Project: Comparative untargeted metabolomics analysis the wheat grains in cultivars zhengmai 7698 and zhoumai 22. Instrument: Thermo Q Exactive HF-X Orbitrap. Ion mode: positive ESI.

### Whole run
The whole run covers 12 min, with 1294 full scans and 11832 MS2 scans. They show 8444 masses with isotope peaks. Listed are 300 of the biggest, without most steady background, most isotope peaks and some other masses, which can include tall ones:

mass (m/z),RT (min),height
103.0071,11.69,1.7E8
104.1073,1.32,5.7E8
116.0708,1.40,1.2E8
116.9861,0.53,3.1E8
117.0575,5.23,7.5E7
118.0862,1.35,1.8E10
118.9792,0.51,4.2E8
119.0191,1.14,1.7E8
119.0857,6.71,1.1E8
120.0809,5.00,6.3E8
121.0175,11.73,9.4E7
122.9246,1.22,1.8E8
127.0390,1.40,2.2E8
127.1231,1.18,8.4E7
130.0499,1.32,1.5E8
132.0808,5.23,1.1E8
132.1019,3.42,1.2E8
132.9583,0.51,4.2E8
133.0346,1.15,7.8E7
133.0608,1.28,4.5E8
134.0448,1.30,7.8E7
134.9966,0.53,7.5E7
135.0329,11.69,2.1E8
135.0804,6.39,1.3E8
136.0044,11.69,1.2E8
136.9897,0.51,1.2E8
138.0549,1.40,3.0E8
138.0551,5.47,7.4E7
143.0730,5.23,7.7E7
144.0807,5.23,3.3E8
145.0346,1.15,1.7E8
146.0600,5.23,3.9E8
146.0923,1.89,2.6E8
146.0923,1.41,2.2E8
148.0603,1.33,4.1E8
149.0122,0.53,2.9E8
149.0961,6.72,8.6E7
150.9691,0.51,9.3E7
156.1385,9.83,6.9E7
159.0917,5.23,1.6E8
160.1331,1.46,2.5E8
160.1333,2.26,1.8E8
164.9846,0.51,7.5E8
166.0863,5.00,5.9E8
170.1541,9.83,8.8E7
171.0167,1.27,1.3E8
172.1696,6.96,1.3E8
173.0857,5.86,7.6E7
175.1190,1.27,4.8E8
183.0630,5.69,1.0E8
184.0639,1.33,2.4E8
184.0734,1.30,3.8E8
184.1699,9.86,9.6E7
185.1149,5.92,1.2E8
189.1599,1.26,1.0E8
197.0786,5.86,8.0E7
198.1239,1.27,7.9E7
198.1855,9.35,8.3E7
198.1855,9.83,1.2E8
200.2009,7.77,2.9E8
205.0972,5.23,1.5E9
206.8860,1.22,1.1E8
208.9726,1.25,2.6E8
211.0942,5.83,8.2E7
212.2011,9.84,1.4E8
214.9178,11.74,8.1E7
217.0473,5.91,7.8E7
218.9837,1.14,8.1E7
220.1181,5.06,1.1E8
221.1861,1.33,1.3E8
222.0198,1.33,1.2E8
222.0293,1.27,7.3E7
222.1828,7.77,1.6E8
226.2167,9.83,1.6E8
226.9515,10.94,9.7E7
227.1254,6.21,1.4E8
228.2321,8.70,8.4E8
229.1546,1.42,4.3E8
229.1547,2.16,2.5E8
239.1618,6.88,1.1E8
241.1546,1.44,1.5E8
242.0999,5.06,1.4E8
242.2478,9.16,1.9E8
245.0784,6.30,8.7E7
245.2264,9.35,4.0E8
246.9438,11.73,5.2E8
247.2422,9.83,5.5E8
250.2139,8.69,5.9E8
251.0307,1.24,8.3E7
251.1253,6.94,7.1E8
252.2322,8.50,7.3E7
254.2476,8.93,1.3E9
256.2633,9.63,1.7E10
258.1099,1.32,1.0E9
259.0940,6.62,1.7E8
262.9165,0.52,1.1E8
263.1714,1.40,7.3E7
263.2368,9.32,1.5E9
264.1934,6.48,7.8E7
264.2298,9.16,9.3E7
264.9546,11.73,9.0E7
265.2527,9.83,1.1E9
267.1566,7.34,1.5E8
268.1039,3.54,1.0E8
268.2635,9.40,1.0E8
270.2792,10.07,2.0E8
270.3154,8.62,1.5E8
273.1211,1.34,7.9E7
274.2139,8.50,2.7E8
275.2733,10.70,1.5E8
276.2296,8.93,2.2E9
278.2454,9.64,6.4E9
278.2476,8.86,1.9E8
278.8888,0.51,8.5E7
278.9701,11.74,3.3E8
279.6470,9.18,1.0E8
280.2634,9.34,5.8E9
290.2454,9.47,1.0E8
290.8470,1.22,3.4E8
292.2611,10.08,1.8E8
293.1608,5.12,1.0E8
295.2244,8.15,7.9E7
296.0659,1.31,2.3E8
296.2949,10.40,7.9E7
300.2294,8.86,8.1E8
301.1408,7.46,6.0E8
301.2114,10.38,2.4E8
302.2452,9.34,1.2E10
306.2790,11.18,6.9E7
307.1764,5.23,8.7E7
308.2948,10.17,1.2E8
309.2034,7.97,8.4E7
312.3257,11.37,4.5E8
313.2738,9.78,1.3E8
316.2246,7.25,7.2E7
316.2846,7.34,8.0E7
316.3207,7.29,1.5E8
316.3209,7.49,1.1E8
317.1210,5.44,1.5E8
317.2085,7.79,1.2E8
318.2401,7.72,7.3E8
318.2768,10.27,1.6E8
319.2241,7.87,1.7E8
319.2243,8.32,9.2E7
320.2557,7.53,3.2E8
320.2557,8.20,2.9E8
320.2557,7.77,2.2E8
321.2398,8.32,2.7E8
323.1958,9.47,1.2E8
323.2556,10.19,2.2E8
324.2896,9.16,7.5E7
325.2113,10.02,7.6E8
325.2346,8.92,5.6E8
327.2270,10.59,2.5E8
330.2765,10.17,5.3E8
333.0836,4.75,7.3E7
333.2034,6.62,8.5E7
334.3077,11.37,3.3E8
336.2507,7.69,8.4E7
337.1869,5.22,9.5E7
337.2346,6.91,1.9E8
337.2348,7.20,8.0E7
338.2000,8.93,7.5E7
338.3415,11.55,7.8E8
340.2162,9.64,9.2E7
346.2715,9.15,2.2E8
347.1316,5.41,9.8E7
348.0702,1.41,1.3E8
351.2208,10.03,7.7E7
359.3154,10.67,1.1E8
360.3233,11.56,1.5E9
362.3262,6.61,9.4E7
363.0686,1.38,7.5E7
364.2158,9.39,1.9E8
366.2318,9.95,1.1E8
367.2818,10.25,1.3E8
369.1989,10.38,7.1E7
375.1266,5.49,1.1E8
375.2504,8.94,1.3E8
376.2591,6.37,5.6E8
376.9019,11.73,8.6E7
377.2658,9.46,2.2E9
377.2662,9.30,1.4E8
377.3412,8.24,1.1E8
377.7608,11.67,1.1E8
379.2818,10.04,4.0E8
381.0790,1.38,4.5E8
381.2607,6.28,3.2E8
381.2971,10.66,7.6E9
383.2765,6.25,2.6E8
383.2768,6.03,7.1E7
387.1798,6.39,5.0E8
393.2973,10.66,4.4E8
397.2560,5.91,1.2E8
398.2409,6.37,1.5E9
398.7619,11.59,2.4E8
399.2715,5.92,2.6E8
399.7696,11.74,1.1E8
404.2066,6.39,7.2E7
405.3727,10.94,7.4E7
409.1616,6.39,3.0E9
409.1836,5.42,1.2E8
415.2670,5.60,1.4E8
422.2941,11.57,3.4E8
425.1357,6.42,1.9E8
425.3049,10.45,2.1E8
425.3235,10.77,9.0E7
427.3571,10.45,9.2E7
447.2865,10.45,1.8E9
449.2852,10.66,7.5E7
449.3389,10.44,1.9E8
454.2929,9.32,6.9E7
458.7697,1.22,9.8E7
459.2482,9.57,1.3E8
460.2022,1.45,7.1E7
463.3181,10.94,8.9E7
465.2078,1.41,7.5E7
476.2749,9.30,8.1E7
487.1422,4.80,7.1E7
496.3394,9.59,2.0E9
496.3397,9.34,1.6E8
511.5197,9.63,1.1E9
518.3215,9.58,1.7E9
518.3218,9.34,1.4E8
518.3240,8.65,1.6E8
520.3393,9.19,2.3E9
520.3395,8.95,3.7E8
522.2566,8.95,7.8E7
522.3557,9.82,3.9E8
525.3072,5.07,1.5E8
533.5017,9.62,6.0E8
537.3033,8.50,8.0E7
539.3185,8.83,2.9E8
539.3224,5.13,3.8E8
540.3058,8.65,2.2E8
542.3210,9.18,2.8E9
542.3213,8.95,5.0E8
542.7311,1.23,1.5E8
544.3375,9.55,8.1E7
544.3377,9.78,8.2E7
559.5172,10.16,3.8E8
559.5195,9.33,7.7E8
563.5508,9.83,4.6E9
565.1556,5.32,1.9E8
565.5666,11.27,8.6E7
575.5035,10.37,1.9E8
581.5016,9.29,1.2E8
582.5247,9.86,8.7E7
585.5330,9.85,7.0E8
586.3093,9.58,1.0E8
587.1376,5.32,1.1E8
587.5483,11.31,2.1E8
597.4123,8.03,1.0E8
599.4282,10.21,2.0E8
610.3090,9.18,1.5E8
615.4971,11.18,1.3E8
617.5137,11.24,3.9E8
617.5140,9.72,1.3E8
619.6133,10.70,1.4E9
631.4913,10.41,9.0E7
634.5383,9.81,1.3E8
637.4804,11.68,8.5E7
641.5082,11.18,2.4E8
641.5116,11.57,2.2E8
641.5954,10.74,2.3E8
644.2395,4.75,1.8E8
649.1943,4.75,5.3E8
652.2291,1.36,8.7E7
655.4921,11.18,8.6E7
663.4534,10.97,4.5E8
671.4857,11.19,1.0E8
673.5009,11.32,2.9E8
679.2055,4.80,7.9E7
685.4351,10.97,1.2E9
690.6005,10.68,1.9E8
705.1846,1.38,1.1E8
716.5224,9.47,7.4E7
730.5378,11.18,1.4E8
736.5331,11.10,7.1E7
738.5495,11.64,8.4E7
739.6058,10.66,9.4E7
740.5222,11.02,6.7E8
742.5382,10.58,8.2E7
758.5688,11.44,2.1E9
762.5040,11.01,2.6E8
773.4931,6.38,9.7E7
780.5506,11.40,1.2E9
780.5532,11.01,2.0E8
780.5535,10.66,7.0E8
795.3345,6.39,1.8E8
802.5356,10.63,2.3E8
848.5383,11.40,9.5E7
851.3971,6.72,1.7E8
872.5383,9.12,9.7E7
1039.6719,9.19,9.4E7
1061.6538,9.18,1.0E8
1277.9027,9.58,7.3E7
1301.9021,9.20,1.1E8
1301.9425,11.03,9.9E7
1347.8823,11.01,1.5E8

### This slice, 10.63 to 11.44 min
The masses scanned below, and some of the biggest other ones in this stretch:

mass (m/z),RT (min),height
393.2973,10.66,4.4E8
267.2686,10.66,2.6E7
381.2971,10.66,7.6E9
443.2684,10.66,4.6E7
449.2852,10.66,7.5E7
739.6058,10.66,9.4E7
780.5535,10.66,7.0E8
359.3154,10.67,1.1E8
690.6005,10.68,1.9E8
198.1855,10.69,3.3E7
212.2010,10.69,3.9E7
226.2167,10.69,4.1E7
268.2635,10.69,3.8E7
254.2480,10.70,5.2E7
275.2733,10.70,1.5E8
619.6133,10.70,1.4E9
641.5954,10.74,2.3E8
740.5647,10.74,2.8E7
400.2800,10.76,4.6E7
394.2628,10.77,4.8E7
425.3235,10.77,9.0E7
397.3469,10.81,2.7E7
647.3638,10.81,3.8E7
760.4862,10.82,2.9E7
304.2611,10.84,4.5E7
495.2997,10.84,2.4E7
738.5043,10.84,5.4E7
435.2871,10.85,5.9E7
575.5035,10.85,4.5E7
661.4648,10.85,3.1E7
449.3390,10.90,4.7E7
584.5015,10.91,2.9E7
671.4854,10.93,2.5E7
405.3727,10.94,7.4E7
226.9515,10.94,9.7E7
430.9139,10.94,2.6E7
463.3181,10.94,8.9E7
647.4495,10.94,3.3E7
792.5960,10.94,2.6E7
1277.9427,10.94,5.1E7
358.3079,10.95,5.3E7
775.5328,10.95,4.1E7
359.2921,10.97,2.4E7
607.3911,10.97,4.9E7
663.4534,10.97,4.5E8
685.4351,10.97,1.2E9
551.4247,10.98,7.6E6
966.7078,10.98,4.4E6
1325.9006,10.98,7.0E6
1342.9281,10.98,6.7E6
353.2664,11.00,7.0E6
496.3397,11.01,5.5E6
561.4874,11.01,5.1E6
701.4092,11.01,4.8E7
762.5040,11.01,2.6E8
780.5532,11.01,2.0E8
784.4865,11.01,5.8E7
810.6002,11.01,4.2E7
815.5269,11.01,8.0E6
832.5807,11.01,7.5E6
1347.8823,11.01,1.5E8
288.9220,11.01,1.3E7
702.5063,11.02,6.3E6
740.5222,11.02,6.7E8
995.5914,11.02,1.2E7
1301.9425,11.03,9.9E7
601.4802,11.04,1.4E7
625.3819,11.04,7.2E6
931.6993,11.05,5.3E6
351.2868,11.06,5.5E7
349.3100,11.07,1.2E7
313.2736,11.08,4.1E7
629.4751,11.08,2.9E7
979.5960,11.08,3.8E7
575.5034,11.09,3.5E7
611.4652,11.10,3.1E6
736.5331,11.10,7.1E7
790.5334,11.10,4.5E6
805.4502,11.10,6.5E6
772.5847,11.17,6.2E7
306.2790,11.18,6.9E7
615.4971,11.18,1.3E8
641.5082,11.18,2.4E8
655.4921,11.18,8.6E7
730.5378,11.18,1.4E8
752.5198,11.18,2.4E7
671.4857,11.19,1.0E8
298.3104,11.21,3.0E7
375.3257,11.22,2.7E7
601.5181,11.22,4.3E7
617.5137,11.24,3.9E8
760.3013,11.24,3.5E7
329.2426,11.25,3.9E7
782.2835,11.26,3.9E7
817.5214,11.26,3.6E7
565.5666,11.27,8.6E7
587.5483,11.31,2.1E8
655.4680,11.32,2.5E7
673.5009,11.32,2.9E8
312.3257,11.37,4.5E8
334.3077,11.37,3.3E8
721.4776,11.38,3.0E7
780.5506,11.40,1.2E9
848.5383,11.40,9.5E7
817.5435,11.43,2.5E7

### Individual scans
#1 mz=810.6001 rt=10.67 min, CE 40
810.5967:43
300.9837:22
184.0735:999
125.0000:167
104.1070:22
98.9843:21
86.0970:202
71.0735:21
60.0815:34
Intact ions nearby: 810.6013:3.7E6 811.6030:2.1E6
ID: Lipid: PC 38:4 (C46H84NO8P, [M+H]+). Sum composition; the individual chains are not resolved.
Assigned peaks:
810.5967 C46H85NO8P+ precursor
184.0735 C5H15NO4P+
125.0000 C2H6O4P+
86.0970 C5H12N+

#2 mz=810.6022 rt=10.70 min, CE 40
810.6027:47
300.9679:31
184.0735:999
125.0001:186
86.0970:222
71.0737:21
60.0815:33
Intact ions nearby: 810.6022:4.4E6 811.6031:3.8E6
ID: [M+H]+ of PC 38:4, C46H84NO8P (rule-based lipid annotation).
Assigned peaks:
810.6027 C46H85NO8P+ precursor
184.0735 C5H15NO4P+
125.0001 C2H6O4P+
86.0970 C5H12N+

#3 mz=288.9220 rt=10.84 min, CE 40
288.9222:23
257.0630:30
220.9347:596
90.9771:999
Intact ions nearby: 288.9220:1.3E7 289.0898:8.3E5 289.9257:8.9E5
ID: Likely inorganic or metal-containing ion. A better scan would help confirm this.

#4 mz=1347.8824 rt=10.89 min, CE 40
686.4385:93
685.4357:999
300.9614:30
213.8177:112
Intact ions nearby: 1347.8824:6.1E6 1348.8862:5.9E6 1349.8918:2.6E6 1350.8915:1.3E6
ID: Tentative composition C84H126NaO8P2+. This ion alone may not settle the call. Some main peaks are unassigned, so the spectrum may be mixed.

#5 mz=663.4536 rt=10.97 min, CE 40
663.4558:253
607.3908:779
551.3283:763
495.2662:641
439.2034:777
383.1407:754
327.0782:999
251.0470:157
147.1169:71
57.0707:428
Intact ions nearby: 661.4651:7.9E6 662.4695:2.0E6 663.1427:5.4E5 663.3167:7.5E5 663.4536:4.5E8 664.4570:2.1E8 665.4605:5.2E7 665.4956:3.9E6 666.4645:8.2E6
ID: Formula C42H63O4P, ion [M+H]+. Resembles Tris(2,4-di-tert-butylphenyl)phosphate (CC(C)(C)c1ccc(OP(=O)(Oc2ccc(C(C)(C)C)cc2C(C)(C)C)Oc2ccc(C(C)(C)C)cc2C(C)(C)C)c(C(C)(C)C)c1) but not peak for peak; possibly an isomer. Class: Organic acids and derivatives / Organic phosphoric acids and derivatives.
Assigned peaks:
663.4558 C42H64O4P+ precursor
607.3908 C38H56O4P+
551.3283 C34H48O4P+
495.2662 C30H40O4P+
439.2034 C26H32O4P+
383.1407 C22H24O4P+
327.0782 C18H16O4P+

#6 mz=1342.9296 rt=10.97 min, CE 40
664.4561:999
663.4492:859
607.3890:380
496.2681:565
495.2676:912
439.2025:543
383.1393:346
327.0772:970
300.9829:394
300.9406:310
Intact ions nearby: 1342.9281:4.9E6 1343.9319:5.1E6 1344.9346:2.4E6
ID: Appears at about the same time as scan 5, and the two masses fit one molecule, C42H63O4P, as [M+H]+ there and [2M+NH4]+ here. So this ion is probably C84H130NO8P2+.

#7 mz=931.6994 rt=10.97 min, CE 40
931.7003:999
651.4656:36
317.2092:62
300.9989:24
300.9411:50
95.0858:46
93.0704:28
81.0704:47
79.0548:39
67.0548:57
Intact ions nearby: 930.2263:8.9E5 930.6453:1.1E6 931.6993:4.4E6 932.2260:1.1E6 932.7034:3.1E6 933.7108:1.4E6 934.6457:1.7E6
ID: Tentative composition C57H96NaO8+.
Assigned peaks:
931.7003 C57H96NaO8+ precursor
651.4656 C41H63O6+
317.2092 C18H30NaO3+
95.0858 C7H11+
93.0704 C7H9+
81.0704 C6H9+
79.0548 C6H7+
67.0548 C5H7+

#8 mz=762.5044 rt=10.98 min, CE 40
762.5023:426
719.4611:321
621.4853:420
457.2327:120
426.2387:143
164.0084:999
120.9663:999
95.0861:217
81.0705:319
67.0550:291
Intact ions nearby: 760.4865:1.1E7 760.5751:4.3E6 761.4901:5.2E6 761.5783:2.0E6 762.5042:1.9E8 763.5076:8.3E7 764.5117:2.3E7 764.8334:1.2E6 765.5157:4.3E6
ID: Ion C41H74NNaO8P+, likely [M+Na]+ of C41H74NO8P; structure open. Class: Glycerophospholipids.
Assigned peaks:
762.5023 C41H74NNaO8P+ precursor
621.4853 C39H66NaO4+
457.2327 C21H39NaO7P+
426.2387 C20H38NNaO5P+
164.0084 C2H8NNaO4P+
95.0861 C7H11+
81.0705 C6H9+
67.0550 C5H7+

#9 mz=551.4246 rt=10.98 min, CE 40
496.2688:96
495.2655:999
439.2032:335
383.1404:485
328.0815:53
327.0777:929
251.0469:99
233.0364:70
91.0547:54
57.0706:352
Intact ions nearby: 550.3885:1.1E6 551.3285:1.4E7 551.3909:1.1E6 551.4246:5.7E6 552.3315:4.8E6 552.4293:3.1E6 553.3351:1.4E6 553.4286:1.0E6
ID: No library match. Formula: undetermined. Low-mass fragments fit 91.0547 C7H7+, 57.0706 C4H9+. The spectrum may be mixed.

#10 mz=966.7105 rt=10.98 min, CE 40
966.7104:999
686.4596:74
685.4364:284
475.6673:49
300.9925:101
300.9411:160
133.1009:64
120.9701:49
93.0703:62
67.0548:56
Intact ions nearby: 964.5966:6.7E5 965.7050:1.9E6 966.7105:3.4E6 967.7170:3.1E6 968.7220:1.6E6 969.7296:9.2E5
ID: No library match. Formula: undetermined. Low-mass fragments fit 133.1009 C10H13+, 93.0703 C7H9+, 67.0548 C5H7+.

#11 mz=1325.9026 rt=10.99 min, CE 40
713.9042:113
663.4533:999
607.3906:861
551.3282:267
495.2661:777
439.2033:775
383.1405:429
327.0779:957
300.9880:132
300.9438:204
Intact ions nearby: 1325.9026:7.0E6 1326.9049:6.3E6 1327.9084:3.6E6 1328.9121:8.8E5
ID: Appears at about the same time as scan 5, and the two masses fit one molecule, C42H63O4P, as [M+H]+ there and [2M+H]+ here. The ion is then C84H127O8P2+.

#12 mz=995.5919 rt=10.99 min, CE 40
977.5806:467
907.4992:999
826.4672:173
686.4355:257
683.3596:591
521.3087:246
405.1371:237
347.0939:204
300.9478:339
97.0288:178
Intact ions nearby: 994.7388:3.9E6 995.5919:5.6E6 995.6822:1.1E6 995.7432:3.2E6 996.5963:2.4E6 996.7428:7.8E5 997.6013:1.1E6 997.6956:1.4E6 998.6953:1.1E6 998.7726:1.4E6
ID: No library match. Formula: undetermined. Low-mass fragments fit 97.0288 C5H5O2+.

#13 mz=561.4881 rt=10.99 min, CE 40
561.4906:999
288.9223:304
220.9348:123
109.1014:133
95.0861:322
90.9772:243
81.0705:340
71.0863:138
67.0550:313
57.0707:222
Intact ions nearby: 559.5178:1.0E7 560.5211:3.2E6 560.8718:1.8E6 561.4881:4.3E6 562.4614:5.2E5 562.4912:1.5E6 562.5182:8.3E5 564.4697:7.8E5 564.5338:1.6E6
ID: The ion is C36H65O4+. Class: Glycerolipids.
Assigned peaks:
561.4906 C36H65O4+ precursor
109.1014 C8H13+
95.0861 C7H11+
81.0705 C6H9+
71.0863 C5H11+
67.0550 C5H7+
57.0707 C4H9+

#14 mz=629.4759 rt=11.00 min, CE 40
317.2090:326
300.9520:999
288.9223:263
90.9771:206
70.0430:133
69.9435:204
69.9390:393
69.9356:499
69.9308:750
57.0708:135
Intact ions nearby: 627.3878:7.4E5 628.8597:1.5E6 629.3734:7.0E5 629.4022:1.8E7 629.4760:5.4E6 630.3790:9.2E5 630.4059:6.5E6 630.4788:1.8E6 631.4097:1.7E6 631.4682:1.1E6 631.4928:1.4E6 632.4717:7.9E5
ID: The ion is C37H66NaO6+. A better scan would help confirm this. The spectrum may be mixed.

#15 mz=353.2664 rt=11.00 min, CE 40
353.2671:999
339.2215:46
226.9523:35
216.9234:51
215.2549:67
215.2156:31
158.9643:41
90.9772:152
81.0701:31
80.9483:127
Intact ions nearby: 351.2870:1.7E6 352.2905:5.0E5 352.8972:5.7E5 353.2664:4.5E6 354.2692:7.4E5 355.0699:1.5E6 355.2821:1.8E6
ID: Tentative composition C19H38NaO4+. A better scan would help confirm this.

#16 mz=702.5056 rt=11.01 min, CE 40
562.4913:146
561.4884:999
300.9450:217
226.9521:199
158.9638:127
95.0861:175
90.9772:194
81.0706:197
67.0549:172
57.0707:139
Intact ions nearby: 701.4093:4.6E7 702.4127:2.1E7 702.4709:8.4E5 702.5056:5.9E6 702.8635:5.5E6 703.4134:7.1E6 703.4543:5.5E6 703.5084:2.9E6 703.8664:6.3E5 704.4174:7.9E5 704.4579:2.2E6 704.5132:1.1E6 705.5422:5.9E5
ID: The ion is C38H73NO8P+. Class: Glycerophospholipids.
Assigned peaks:
561.4884 C36H65O4+
95.0861 C7H11+
81.0706 C6H9+
67.0549 C5H7+
57.0707 C4H9+

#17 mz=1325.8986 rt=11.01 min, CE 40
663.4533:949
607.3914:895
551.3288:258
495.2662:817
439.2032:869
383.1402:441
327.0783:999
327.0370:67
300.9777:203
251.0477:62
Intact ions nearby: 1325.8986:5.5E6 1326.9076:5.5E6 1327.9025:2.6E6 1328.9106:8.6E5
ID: Appears at about the same time as scan 5, and the two masses fit one molecule, C42H63O4P, as [M+H]+ there and [2M+H]+ here. [2M+H]+ of C42H63O4P; a weak lead is Tris(2,4-di-tert-butylphenyl)phosphate, CC(C)(C)c1ccc(OP(=O)(Oc2ccc(C(C)(C)C)cc2C(C)(C)C)Oc2ccc(C(C)(C)C)cc2C(C)(C)C)c(C(C)(C)C)c1 or something close to it. This ion alone may not settle the call.
Assigned peaks:
327.0783 C18H16O4P+
251.0477 C12H12O4P+

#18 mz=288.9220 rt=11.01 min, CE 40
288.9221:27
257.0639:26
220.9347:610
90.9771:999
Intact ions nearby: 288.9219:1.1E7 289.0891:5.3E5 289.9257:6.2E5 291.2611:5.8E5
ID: Likely inorganic or metal-containing ion. A better scan would help confirm this.

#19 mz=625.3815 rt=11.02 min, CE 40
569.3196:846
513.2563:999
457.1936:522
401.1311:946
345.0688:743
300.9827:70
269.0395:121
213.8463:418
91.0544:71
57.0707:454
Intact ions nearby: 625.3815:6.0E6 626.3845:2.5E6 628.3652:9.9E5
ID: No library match. Formula: undetermined. Neutral losses: C4H8 to 569.3196. Low-mass fragments fit 91.0544 C7H7+, 57.0707 C4H9+.

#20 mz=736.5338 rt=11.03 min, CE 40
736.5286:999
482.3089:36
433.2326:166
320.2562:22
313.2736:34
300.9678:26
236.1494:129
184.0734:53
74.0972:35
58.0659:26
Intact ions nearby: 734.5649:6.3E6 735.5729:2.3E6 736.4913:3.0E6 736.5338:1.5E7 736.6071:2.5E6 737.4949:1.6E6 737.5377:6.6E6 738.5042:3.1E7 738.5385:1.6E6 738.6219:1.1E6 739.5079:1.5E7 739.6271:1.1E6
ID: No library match. Formula: undetermined. Low-mass fragments fit 74.0972 C4H12N+, 58.0659 C3H8N+.

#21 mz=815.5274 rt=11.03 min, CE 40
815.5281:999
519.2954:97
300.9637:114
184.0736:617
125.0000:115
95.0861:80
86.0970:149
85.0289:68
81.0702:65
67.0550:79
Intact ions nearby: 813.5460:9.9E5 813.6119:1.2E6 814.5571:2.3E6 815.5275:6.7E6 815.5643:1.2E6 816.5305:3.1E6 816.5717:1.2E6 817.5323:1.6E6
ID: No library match. Formula: undetermined. Low-mass fragments fit 95.0861 C7H11+, 86.0970 C5H12N+, 85.0289 C4H5O2+, 81.0702 C6H9+, 67.0550 C5H7+.

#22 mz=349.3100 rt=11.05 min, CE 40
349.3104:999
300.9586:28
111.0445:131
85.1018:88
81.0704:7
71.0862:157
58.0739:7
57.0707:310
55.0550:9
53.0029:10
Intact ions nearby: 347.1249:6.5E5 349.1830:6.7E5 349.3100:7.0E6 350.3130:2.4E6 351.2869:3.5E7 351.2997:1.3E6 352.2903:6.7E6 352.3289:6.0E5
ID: The ion is C23H41O2+.
Assigned peaks:
349.3104 C23H41O2+ precursor
111.0445 C6H7O2+
85.1018 C6H13+
71.0862 C5H11+
57.0707 C4H9+

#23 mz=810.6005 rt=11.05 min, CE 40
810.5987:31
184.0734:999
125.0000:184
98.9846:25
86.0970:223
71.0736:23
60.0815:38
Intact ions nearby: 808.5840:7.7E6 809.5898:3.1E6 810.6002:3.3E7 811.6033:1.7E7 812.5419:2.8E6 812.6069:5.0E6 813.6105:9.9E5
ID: Level 3: PC 38:4 | C46H84NO8P | [M+H]+. Only the total of carbons and double bonds is known.
Assigned peaks:
810.5987 C46H85NO8P+ precursor
184.0734 C5H15NO4P+
125.0000 C2H6O4P+
86.0970 C5H12N+

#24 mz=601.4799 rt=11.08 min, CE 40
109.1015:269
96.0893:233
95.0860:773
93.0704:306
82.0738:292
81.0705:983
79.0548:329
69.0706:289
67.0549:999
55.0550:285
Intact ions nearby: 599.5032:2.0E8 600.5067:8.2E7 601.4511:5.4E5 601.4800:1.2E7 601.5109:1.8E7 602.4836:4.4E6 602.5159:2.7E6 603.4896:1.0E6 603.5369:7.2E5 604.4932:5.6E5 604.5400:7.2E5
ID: Tentative composition C36H66NaO5+. The spectrum may be mixed.
Assigned peaks:
109.1015 C8H13+
95.0860 C7H11+
93.0704 C7H9+
81.0705 C6H9+
79.0548 C6H7+
69.0706 C5H9+
67.0549 C5H7+
55.0550 C4H7+

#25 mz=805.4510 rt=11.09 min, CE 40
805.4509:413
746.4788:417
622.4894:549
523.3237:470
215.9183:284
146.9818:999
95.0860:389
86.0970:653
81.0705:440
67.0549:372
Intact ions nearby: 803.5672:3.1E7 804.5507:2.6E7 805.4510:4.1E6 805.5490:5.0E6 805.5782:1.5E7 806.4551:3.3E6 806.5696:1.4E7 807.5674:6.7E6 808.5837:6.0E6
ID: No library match. Formula: undetermined. Low-mass fragments fit 95.0860 C7H11+, 86.0970 C5H12N+, 81.0705 C6H9+, 67.0549 C5H7+. The spectrum may be mixed.

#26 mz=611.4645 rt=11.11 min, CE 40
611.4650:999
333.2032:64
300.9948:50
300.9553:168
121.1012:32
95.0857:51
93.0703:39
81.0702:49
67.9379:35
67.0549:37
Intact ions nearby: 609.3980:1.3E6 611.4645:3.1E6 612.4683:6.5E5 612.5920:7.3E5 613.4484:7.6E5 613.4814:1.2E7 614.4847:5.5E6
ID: Tentative composition C37H64NaO5+. This ion alone may not settle the call.

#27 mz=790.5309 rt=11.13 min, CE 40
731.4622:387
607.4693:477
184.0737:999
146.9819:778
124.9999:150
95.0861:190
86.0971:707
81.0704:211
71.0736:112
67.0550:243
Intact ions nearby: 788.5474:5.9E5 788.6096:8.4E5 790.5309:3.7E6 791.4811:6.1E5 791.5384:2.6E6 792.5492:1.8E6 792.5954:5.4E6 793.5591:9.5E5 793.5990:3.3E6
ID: The ion is C43H78NNaO8P+.
Assigned peaks:
731.4622 C40H69NaO8P+
146.9819 C2H5NaO4P+
95.0861 C7H11+
86.0971 C5H12N+
81.0704 C6H9+
67.0550 C5H7+

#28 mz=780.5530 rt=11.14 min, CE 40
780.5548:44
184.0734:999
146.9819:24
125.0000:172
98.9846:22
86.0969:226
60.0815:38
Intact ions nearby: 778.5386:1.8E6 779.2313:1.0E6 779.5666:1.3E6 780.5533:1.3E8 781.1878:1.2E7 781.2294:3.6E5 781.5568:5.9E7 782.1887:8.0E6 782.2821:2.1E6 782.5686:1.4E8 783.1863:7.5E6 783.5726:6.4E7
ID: Ion C44H79NO8P+, likely [M+H]+ of C44H78NO8P; structure open. Class: Glycerophospholipids.
Assigned peaks:
780.5548 C44H79NO8P+ precursor
184.0734 C5H15NO4P+
125.0000 C2H6O4P+
86.0969 C5H12N+

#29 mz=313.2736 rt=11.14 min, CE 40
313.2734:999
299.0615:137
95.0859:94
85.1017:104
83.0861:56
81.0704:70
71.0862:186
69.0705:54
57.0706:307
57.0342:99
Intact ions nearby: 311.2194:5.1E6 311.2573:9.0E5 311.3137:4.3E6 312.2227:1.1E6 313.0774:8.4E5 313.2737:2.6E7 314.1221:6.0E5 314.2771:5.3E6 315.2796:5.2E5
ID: The ion is C19H37O3+. Class: Glycerolipids. Possibly formed in the source.
Assigned peaks:
313.2734 C19H37O3+ precursor
95.0859 C7H11+
85.1017 C6H13+
83.0861 C6H11+
81.0704 C6H9+
71.0862 C5H11+
69.0705 C5H9+
57.0706 C4H9+
57.0342 C3H5O+

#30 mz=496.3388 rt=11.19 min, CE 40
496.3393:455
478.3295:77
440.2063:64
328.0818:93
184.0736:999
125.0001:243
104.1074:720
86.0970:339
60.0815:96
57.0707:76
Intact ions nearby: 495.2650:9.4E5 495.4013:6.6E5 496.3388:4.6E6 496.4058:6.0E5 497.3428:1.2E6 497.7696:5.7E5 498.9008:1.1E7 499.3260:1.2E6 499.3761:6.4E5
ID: LPC 16:0, C24H50NO7P, [M+H]+; lysophosphatidylcholine by its class-specific fragments.
Assigned peaks:
496.3393 C24H51NO7P+ precursor
478.3295 C24H49NO6P+
184.0736 C5H15NO4P+
125.0001 C2H6O4P+
104.1074 C5H14NO+
86.0970 C5H12N+
60.0815 C3H10N+
57.0707 C4H9+

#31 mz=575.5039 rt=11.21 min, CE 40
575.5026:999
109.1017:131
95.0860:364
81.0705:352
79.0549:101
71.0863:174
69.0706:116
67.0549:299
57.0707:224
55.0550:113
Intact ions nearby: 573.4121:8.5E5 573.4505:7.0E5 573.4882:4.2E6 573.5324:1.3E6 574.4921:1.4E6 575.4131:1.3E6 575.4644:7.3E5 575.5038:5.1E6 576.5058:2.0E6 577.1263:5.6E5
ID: The ion is C37H67O4+. Class: Glycerolipids.
Assigned peaks:
575.5026 C37H67O4+ precursor
109.1017 C8H13+
95.0860 C7H11+
81.0705 C6H9+
79.0549 C6H7+
71.0863 C5H11+
69.0706 C5H9+
67.0549 C5H7+
57.0707 C4H9+
55.0550 C4H7+

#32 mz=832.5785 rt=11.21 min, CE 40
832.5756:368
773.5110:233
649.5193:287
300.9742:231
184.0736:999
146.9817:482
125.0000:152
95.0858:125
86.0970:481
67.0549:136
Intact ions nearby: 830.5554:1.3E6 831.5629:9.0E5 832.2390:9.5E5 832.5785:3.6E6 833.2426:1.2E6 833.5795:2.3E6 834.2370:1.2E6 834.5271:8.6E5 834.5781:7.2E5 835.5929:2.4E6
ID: This mass peaks at the same time as that of scan 1, and the two masses fit one molecule, C46H84NO8P, as [M+H]+ there and [M+Na]+ here. So this ion is probably C46H84NNaO8P+.
Assigned peaks:
832.5756 C46H84NNaO8P+ precursor
773.5110 C43H75NaO8P+
146.9817 C2H5NaO4P+
95.0858 C7H11+
86.0970 C5H12N+
67.0549 C5H7+

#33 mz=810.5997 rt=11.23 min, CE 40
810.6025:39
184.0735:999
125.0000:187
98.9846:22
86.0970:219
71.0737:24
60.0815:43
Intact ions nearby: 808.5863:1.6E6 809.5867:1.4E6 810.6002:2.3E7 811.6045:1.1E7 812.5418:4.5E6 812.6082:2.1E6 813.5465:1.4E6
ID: [M+H]+ of PC 38:4, C46H84NO8P (rule-based lipid annotation). Only the total of carbons and double bonds is known.
Assigned peaks:
810.6025 C46H85NO8P+ precursor
184.0735 C5H15NO4P+
125.0000 C2H6O4P+
86.0970 C5H12N+
60.0815 C3H10N+

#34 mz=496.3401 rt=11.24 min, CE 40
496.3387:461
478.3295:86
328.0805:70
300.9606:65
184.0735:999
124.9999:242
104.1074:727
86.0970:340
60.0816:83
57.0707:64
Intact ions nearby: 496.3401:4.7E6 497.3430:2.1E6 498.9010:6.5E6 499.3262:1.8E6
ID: Lipid: LPC 16:0 (C24H50NO7P, [M+H]+).
Assigned peaks:
496.3387 C24H51NO7P+ precursor
478.3295 C24H49NO6P+
184.0735 C5H15NO4P+
124.9999 C2H6O4P+
104.1074 C5H14NO+
86.0970 C5H12N+
60.0816 C3H10N+
57.0707 C4H9+

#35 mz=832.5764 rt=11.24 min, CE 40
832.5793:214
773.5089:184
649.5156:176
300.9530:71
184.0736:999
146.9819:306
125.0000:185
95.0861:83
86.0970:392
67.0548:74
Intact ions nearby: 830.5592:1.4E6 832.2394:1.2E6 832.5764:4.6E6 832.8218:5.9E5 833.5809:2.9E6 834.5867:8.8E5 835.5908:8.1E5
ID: This mass peaks at the same time as that of scan 1, and together they fit one molecule, C46H84NO8P, as [M+H]+ there and [M+Na]+ here. Without that clue: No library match. Formula: undetermined. Low-mass fragments fit 95.0861 C7H11+, 86.0970 C5H12N+, 67.0548 C5H7+.

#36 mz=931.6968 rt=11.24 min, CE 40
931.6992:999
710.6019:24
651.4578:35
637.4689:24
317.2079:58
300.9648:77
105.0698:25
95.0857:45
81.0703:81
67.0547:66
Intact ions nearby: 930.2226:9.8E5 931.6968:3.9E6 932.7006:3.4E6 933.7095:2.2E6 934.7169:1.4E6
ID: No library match. Formula: undetermined. Low-mass fragments fit 105.0698 C8H9+, 95.0857 C7H11+, 81.0703 C6H9+, 67.0547 C5H7+.

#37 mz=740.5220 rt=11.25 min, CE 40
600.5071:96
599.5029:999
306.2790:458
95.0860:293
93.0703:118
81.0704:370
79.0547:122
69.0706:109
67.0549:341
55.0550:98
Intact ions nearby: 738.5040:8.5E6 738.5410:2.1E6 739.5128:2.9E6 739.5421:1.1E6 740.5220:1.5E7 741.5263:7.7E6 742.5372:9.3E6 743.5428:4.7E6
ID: This mass peaks at the same time as that of scan 8, and the two masses fit one molecule, C41H74NO8P, as [M+Na]+ there and [M+H]+ here. So this ion is probably C41H75NO8P+.
Assigned peaks:
599.5029 C39H67O4+
306.2790 C20H36NO+
95.0860 C7H11+
93.0703 C7H9+
81.0704 C6H9+
79.0547 C6H7+
69.0706 C5H9+
67.0549 C5H7+
55.0550 C4H7+

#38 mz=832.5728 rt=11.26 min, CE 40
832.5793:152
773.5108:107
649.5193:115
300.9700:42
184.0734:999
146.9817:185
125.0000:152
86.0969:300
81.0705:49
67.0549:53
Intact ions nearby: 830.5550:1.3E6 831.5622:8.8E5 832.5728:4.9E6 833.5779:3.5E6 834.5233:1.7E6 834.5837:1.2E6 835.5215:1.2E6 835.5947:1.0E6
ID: This mass peaks at the same time as that of scan 1, and the two masses fit one molecule, C46H84NO8P, as [M+H]+ there and [M+Na]+ here. From this scan alone: Tentative composition C44H83NO11P+. Class: Glycerophospholipids.
Ranked candidates for C44H82NO11P [M+H]+:
p-isopgf2-pc, CCCCCCCCCCCCCCCC(=O)OCC(COP(=O)([O-])OCC[N+](C)(C)C)OC(=O)CCCC=CCC1C(O)CC(O)C1C=CC(O)CCCCC: 0.10
CCCCCCCCCCCCCCCC(=O)OC(COC(=O)CCCCCCC1C(O)CC(=O)C1C=CC(O)CCCCC)COP(=O)([O-])OCC[N+](C)(C)C: 0.03
something else: 0.87
Assigned peaks:
832.5793 C44H83NO11P+ precursor
184.0734 C5H15NO4P+
125.0000 C2H6O4P+
86.0969 C5H12N+
81.0705 C6H9+
67.0549 C5H7+

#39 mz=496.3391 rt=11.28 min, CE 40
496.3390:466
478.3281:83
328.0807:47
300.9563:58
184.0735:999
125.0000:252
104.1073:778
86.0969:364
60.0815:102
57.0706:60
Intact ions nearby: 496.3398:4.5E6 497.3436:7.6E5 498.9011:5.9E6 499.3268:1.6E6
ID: Fragments are those of a lysophosphatidylcholine. Mass fits LPC 16:0, C24H50NO7P, as [M+H]+.
Assigned peaks:
496.3390 C24H51NO7P+ precursor
184.0735 C5H15NO4P+
125.0000 C2H6O4P+
104.1073 C5H14NO+
86.0969 C5H12N+
60.0815 C3H10N+
57.0706 C4H9+

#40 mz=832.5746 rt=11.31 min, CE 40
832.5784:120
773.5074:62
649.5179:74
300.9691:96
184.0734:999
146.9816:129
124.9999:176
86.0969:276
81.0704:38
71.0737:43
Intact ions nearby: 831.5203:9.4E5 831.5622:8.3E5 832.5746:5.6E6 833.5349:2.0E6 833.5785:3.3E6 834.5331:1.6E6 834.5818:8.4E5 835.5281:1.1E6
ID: This mass peaks at the same time as that of scan 1, and together they fit one molecule, C46H84NO8P, as [M+H]+ there and [M+Na]+ here. Without that clue: Tentative composition C44H83NO11P+. Class: Glycerophospholipids. A better scan would help confirm this.
Assigned peaks:
832.5784 C44H83NO11P+ precursor
649.5179 C36H74O7P+
184.0734 C5H15NO4P+
124.9999 C2H6O4P+
86.0969 C5H12N+

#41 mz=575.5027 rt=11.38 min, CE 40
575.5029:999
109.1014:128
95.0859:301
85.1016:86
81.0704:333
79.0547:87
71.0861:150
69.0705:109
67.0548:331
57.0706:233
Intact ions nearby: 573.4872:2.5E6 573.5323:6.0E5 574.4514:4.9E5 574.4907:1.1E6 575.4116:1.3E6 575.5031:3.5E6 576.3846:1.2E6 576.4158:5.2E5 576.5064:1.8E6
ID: The ion is C37H67O4+. Class: Glycerolipids.
Assigned peaks:
575.5029 C37H67O4+ precursor
109.1014 C8H13+
95.0859 C7H11+
85.1016 C6H13+
81.0704 C6H9+
79.0547 C6H7+
71.0861 C5H11+
69.0705 C5H9+
67.0548 C5H7+
57.0706 C4H9+

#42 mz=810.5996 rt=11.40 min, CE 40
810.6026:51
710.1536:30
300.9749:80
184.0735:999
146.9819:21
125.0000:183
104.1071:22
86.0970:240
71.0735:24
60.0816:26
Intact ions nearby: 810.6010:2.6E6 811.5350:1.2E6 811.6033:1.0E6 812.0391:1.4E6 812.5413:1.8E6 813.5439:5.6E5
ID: Ion C46H85NO8P+, likely [M+H]+ of C46H84NO8P; structure open.
Assigned peaks:
810.6026 C46H85NO8P+ precursor
184.0735 C5H15NO4P+
125.0000 C2H6O4P+
86.0970 C5H12N+

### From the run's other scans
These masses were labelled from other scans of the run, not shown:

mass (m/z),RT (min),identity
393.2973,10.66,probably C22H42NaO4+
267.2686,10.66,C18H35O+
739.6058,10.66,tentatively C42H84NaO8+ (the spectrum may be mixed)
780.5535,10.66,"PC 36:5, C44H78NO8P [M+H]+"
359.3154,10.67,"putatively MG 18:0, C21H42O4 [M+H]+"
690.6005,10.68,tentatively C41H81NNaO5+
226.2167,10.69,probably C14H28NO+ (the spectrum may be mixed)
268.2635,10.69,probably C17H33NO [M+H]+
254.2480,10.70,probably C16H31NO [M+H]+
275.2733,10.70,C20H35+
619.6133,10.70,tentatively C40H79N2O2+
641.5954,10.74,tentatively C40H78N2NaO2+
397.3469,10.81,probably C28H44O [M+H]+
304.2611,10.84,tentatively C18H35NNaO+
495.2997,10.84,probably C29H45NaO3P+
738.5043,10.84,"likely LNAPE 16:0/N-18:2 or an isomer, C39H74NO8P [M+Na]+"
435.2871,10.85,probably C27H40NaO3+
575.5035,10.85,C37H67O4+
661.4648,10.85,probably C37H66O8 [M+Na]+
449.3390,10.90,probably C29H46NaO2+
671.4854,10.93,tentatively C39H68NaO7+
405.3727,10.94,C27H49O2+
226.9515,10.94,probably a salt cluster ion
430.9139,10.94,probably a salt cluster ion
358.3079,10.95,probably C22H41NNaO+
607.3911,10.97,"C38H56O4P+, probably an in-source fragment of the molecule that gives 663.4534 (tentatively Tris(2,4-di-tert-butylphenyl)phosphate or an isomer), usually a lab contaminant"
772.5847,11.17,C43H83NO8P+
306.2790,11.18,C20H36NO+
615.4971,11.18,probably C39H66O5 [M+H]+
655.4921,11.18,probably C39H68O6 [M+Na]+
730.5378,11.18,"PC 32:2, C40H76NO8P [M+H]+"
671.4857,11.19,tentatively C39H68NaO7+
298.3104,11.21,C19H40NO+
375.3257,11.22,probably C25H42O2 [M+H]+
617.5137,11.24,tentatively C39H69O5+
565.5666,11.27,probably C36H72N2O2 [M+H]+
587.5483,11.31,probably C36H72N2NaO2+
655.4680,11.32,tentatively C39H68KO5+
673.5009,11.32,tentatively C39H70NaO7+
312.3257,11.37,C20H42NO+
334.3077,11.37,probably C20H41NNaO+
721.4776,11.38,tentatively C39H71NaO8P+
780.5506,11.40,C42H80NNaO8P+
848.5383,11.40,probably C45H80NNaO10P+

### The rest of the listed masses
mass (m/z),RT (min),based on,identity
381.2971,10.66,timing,probably [M+Na]+ of the molecule that gives 359.3154 (putatively MG 18:0)
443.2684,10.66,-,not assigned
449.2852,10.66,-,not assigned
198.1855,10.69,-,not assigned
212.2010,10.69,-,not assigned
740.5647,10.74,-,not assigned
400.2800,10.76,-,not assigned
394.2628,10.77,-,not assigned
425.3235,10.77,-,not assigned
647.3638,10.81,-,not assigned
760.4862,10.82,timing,probably [M+2Na-H]+ of the molecule that gives 738.5043 (likely LNAPE 16:0/N-18:2 or an isomer)
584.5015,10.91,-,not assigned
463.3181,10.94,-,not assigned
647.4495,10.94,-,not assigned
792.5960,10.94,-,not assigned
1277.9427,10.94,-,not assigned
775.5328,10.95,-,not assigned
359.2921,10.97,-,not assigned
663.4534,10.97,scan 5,"tentatively Tris(2,4-di-tert-butylphenyl)phosphate or an isomer, C42H63O4P [M+H]+, usually a lab contaminant"
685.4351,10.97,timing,"probably [M+Na]+ of the molecule that gives 663.4534 (tentatively Tris(2,4-di-tert-butylphenyl)phosphate or an isomer), usually a lab contaminant"
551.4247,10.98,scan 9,not assigned
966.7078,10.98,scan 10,not assigned
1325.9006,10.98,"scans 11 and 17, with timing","probably [2M+H]+ of the molecule that gives 663.4534 (tentatively Tris(2,4-di-tert-butylphenyl)phosphate or an isomer), usually a lab contaminant"
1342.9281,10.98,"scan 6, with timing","probably [2M+NH4]+ of the molecule that gives 663.4534 (tentatively Tris(2,4-di-tert-butylphenyl)phosphate or an isomer), usually a lab contaminant"
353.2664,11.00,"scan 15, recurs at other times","tentatively C19H38NaO4+ (perhaps background, or a peak's tail)"
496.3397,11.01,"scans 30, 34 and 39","LPC 16:0, C24H50NO7P [M+H]+"
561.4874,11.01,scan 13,C36H65O4+
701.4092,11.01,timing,"probably [M+K]+ of the molecule that gives 663.4534 (tentatively Tris(2,4-di-tert-butylphenyl)phosphate or an isomer), usually a lab contaminant"
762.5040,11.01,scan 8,probably C41H74NO8P [M+Na]+
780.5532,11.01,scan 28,probably C44H78NO8P [M+H]+
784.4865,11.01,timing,probably [M+2Na-H]+ of the molecule that gives 762.5040 (C41H74NO8P)
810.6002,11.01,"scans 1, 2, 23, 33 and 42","PC 38:4, C46H84NO8P [M+H]+"
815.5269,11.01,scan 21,not assigned
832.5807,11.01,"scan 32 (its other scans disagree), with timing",probably [M+Na]+ of the molecule that gives 810.6002 (PC 38:4)
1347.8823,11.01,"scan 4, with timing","probably [2M+Na]+ of the molecule that gives 663.4534 (tentatively Tris(2,4-di-tert-butylphenyl)phosphate or an isomer), usually a lab contaminant"
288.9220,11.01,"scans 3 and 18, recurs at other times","probably an inorganic or metal-containing ion (perhaps background, or a peak's tail)"
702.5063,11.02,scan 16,C38H73NO8P+
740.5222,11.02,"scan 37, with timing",probably [M+H]+ of the molecule that gives 762.5040 (C41H74NO8P)
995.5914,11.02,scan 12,not assigned
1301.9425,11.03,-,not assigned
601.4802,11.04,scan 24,tentatively C36H66NaO5+ (the spectrum may be mixed)
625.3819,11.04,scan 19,not assigned
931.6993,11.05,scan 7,tentatively C57H96NaO8+
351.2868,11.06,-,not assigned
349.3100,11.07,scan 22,C23H41O2+
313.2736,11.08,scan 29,C19H37O3+
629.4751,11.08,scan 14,probably C37H66NaO6+ (the spectrum may be mixed)
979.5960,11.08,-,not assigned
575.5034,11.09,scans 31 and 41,C37H67O4+
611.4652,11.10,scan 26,tentatively C37H64NaO5+
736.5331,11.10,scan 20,not assigned
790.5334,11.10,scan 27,C43H78NNaO8P+
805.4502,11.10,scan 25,not assigned
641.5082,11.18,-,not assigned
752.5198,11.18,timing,probably [M+Na]+ of the molecule that gives 730.5378 (PC 32:2)
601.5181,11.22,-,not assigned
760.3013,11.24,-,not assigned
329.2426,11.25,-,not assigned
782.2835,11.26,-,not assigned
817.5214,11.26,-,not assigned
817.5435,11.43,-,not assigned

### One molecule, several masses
- At 10.67 min, 2 masses probably come from one molecule, putatively MG 18:0 (C21H42O4): 359.3154 [M+H]+ and 381.2971 [M+Na]+.
- At 10.84 min, 2 masses probably come from one molecule, likely LNAPE 16:0/N-18:2 or an isomer (C39H74NO8P): 738.5043 [M+Na]+ and 760.4862 [M+2Na-H]+.
- At 10.97 min, 7 masses probably come from one molecule, tentatively Tris(2,4-di-tert-butylphenyl)phosphate or an isomer (C42H63O4P), usually a lab contaminant: 663.4534 [M+H]+, 685.4351 [M+Na]+, 701.4092 [M+K]+, 1325.9006 [2M+H]+, 1347.8823 [2M+Na]+, 1342.9281 [2M+NH4]+ and 607.3911 fragment.
- At 11.01 min, 2 masses probably come from one molecule, PC 38:4 (C46H84NO8P): 810.6002 [M+H]+ and 832.5807 [M+Na]+.
- At 11.01 min, 3 masses probably come from one molecule, C41H74NO8P: 762.5040 [M+Na]+, 740.5222 [M+H]+ and 784.4865 [M+2Na-H]+.
- At 11.18 min, 2 masses probably come from one molecule, PC 32:2 (C40H76NO8P): 730.5378 [M+H]+ and 752.5198 [M+Na]+.